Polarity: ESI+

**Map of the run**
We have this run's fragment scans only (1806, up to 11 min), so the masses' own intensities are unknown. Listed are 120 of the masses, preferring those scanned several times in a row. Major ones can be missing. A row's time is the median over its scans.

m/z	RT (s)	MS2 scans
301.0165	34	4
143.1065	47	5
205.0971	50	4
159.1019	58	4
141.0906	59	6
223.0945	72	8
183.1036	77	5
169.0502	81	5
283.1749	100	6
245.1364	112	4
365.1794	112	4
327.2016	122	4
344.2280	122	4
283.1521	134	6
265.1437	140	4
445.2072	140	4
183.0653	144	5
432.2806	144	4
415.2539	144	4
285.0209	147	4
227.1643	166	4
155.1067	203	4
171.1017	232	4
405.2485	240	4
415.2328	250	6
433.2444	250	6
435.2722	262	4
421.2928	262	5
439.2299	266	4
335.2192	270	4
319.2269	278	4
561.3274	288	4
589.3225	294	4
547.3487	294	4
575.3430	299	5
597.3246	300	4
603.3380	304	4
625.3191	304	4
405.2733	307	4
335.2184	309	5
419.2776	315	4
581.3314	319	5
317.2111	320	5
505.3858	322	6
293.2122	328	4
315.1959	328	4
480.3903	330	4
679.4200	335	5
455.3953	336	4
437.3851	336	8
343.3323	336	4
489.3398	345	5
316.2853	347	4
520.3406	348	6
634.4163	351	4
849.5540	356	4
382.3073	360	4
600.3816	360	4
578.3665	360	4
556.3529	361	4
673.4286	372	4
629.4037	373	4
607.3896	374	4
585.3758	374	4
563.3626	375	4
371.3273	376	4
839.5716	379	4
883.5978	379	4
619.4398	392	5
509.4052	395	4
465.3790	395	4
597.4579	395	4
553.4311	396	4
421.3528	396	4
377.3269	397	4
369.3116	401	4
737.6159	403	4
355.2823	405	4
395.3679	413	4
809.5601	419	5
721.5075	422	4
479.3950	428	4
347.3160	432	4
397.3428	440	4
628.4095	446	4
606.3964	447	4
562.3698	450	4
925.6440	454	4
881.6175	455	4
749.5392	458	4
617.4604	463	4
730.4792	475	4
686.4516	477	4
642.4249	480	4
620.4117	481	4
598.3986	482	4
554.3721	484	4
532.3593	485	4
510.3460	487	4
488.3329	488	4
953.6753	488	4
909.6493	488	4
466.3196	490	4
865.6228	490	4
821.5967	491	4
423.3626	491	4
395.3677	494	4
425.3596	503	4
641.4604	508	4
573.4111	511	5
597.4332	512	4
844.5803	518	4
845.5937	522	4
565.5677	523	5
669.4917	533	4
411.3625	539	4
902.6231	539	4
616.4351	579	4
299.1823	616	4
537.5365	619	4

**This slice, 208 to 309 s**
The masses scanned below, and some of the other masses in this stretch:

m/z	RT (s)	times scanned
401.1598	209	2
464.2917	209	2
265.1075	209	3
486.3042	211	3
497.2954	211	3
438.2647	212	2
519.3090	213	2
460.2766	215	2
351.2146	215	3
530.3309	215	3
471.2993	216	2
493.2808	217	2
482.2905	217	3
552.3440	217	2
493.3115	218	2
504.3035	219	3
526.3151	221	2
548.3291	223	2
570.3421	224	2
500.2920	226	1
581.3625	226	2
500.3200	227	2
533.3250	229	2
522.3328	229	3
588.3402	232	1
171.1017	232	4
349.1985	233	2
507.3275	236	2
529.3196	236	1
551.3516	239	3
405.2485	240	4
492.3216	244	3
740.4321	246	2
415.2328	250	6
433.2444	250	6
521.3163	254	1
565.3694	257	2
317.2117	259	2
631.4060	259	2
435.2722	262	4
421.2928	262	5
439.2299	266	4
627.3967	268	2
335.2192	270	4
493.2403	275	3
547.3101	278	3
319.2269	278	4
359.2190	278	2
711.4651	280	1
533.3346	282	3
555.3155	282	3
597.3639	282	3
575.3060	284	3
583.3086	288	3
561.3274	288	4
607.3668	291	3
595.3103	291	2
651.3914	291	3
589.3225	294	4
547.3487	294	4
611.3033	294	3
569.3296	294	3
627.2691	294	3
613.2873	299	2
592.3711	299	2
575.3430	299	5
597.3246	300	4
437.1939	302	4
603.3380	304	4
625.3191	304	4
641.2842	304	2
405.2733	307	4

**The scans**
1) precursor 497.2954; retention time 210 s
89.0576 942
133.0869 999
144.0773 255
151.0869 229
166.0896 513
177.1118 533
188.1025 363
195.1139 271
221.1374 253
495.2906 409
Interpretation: Tentative composition C23H45O11+. This scan alone may not settle the call. Much of the strong signal is not assigned to this ion.

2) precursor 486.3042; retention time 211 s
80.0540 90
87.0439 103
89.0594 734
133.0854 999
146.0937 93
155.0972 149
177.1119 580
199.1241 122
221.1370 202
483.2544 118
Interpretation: Tentative composition C25H44NO8+. This scan alone may not settle the call.
Annotated peaks: 87.0439: C4H7O2+; 89.0594: C4H9O2+

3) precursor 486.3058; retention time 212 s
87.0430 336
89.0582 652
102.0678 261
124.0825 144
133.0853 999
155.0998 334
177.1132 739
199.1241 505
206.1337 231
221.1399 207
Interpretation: Tentative composition C25H44NO8+. This scan alone may not settle the call.

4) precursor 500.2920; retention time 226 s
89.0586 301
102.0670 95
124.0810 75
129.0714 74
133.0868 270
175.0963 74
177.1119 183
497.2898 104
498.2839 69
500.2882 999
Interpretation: No confident match or formula.

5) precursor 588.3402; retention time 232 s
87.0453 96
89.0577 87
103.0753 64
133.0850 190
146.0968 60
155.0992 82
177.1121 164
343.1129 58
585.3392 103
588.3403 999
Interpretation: Low-mass fragments fit 146.0968 C10H12N+, 103.0753 C5H11O2+.

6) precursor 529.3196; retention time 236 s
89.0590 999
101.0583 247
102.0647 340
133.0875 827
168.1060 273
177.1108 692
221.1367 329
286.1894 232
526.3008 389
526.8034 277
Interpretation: Low-mass fragments fit 89.0590 C4H9O2+.

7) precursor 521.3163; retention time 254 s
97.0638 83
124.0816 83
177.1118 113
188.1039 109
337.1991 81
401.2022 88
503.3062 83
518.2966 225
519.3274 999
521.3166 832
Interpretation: Not annotated.

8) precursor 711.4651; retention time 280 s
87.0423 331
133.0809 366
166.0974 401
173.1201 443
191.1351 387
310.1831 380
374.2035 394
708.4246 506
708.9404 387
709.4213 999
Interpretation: Low-mass fragments fit 166.0974 C8H12N3O+.

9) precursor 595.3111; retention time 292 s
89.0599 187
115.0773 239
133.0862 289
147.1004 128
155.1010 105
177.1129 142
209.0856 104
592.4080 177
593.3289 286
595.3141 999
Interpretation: Low-mass fragments fit 89.0599 C4H9O2+.

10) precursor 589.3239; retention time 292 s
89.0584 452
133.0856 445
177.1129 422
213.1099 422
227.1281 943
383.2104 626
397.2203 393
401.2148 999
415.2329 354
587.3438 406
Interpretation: Tentative composition C29H49O12+. This scan alone may not settle the call.

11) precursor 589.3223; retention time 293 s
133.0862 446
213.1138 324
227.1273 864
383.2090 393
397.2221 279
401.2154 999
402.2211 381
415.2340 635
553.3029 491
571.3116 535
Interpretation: Tentative composition C29H49O12+.
Annotated peaks: 227.1273: C12H19O4+; 397.2221: C21H33O7+; 401.2154: C20H33O8+; 415.2340: C21H35O8+; 571.3116: C29H47O11+ (H2O lost)

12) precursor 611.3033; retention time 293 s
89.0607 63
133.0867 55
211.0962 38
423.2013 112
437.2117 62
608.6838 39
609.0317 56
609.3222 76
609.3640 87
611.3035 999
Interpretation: Composition C29H48NaO12+; not identified further. This scan alone may not settle the call.

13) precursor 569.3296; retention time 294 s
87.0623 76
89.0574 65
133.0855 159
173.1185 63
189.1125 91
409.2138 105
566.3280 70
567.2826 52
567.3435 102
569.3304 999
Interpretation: Tentative composition C30H49O10+. This scan alone may not settle the call.

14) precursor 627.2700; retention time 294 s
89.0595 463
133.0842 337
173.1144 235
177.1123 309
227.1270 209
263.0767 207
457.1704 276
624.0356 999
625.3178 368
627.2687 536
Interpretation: Tentative composition C36H39N2O8+. Another ion of the same compound would help confirm this.

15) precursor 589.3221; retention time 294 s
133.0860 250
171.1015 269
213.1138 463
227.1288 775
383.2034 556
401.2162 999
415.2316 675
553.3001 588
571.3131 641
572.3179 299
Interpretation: Tentative composition C29H49O12+.
Annotated peaks: 171.1015: C9H15O3+; 401.2162: C20H33O8+; 415.2316: C21H35O8+; 553.3001: C29H45O10+ (2 H2O lost); 571.3131: C29H47O11+ (H2O lost)

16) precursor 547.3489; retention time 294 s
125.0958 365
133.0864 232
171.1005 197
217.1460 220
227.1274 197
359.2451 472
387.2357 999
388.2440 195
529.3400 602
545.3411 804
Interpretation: Tentative composition C29H47N4O6+.
Annotated peaks: 125.0958: C8H13O+; 171.1005: C9H15O3+; 217.1460: C14H19NO+•; 227.1274: C12H19O4+; 387.2357: C18H33N3O6+•; 388.2440: C18H34N3O6+; 529.3400: C29H45N4O5+ (H2O lost)

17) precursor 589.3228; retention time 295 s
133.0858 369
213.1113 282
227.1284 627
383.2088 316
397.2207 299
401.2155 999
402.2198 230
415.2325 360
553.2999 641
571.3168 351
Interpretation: Tentative composition C29H49O12+.
Annotated peaks: 213.1113: C11H17O4+; 227.1284: C12H19O4+; 397.2207: C21H33O7+; 401.2155: C20H33O8+; 415.2325: C21H35O8+; 553.2999: C29H45O10+ (2 H2O lost)

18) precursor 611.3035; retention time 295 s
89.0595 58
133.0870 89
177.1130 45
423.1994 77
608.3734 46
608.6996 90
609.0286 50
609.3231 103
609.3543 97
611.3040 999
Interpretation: Composition C29H48NaO12+; not identified further. This scan alone may not settle the call.

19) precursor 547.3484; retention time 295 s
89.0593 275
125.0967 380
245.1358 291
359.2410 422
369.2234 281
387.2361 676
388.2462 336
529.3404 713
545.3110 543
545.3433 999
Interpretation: Composition C28H51O10+; not identified further. This scan alone may not settle the call.

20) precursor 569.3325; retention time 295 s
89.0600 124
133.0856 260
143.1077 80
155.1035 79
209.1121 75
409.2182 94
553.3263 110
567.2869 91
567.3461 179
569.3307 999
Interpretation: Tentative composition C30H49O10+. This scan alone may not settle the call.

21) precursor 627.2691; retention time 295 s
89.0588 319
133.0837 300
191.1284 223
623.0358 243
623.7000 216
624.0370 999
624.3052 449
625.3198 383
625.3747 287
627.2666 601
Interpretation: Tentative composition C36H39N2O8+. Another ion of the same compound would help confirm this. Much of the strong signal is not assigned to this ion.

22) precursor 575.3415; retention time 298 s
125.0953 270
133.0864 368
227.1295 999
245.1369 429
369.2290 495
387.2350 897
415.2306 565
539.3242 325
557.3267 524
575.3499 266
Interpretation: Composition C29H51O11+; not identified further. This scan alone may not settle the call.

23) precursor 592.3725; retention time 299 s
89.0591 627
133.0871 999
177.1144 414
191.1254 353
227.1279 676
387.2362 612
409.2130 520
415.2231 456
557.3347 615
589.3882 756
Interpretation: Losses from the precursor: H2O + NH3 to 557.3347. Low-mass fragments fit 89.0591 C4H9O2+.

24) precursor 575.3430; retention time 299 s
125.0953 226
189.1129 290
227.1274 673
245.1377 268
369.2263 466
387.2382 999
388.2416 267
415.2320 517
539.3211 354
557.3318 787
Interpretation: Tentative composition C29H51O11+.
Annotated peaks: 125.0953: C8H13O+; 189.1129: C9H17O4+; 227.1274: C12H19O4+; 245.1377: C12H21O5+; 369.2263: C20H33O6+; 387.2382: C20H35O7+; 415.2320: C21H35O8+; 539.3211: C29H47O9+ (2 H2O lost); 557.3318: C29H49O10+ (H2O lost)

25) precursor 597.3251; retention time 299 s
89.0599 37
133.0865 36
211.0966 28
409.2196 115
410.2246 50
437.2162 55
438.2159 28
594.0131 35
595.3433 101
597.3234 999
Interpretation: Tentative composition C29H50NaO11+.
Annotated peaks: 89.0599: C4H9O2+; 211.0966: C11H15O4+; 409.2196: C20H34NaO7+; 437.2162: C21H34NaO8+; 597.3234: precursor

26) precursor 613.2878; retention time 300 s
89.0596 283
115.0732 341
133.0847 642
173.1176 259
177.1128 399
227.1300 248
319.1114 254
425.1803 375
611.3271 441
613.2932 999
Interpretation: Low-mass fragments fit 173.1176 C9H17O3+, 89.0596 C4H9O2+.

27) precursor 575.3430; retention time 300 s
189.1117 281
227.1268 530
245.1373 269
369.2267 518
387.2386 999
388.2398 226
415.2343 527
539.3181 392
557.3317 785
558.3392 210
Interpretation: Tentative composition C29H51O11+.
Annotated peaks: 189.1117: C9H17O4+; 227.1268: C12H19O4+; 245.1373: C12H21O5+; 369.2267: C20H33O6+; 387.2386: C20H35O7+; 557.3317: C29H49O10+ (H2O lost); 558.3392: C29H50O10+•

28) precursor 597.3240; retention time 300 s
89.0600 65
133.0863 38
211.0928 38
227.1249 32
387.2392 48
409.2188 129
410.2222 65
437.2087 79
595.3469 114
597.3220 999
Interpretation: Composition C29H50NaO11+; not identified further. This scan alone may not settle the call.

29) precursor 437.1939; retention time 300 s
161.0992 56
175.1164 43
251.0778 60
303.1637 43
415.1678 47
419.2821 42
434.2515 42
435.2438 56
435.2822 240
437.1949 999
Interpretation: Tentative composition C24H30NaO6+. This scan alone may not settle the call.

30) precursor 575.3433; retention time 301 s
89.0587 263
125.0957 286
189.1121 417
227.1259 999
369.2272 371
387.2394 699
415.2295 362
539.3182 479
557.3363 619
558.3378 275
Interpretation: Composition C29H51O11+; not identified further. This scan alone may not settle the call.

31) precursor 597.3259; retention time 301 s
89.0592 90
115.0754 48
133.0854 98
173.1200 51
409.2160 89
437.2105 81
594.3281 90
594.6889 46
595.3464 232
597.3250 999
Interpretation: Tentative composition C29H50NaO11+. This scan alone may not settle the call.

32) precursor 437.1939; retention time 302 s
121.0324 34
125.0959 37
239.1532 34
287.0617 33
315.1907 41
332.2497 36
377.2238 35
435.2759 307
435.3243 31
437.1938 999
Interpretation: Tentative composition C24H30NaO6+. This scan alone may not settle the call.

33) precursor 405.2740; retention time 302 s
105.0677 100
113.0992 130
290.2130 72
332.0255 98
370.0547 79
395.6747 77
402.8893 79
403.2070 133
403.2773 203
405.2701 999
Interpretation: No confident match or formula.

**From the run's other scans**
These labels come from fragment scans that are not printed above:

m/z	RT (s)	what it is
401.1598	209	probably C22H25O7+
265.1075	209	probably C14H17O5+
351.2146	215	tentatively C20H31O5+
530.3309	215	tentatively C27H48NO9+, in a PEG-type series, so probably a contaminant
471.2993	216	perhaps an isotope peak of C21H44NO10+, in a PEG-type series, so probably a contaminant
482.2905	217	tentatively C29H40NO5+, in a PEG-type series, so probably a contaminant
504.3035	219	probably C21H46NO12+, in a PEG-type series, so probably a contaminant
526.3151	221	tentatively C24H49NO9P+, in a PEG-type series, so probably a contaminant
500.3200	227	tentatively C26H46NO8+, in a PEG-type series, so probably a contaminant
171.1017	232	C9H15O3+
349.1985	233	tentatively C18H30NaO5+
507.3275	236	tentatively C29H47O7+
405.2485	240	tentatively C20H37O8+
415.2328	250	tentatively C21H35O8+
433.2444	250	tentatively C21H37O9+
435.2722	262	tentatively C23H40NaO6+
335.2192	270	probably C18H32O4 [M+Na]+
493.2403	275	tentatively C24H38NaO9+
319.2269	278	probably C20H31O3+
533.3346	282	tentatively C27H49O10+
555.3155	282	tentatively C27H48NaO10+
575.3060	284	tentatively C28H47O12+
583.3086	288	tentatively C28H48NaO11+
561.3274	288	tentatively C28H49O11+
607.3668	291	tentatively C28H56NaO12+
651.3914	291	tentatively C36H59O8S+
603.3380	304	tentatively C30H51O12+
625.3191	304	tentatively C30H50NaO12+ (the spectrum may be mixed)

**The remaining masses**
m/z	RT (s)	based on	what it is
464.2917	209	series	likely an ethoxylated polymer, one of a series with steps of C2H4O
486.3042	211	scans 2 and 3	tentatively C25H44NO8+, in a PEG-type series, so probably a contaminant
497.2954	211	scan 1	tentatively C23H45O11+ (the spectrum may be mixed), in a PEG-type series, so probably a contaminant
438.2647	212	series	likely an ethoxylated polymer, one of a series with steps of C2H4O
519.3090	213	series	likely an ethoxylated polymer, one of a series with steps of C2H4O
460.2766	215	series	likely an ethoxylated polymer, one of a series with steps of C2H4O
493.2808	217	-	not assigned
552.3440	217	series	likely an ethoxylated polymer, one of a series with steps of C2H4O
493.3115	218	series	likely an ethoxylated polymer, one of a series with steps of C2H4O
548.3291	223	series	likely an ethoxylated polymer, one of a series with steps of C2H4O
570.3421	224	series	likely an ethoxylated polymer, one of a series with steps of C2H4O
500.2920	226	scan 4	not assigned
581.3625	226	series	likely an ethoxylated polymer, one of a series with steps of C2H4O
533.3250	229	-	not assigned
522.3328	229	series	likely an ethoxylated polymer, one of a series with steps of C2H4O
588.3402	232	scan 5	not assigned
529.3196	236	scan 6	not assigned
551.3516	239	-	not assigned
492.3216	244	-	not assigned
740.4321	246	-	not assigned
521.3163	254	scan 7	not assigned
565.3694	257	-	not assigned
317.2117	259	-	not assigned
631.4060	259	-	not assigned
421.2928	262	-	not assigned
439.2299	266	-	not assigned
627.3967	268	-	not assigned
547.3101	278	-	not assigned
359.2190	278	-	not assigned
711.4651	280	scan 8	not assigned
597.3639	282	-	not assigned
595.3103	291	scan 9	not assigned
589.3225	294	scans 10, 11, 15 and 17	tentatively C29H49O12+
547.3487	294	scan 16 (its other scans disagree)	tentatively C29H47N4O6+
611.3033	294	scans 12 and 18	probably C29H48NaO12+
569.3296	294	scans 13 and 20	tentatively C30H49O10+
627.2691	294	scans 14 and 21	tentatively C36H39N2O8+
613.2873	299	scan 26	not assigned
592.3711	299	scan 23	not assigned
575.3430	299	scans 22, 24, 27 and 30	probably C29H51O11+
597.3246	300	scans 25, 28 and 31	tentatively C29H50NaO11+
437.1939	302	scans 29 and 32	tentatively C24H30NaO6+
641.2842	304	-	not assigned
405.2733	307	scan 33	not assigned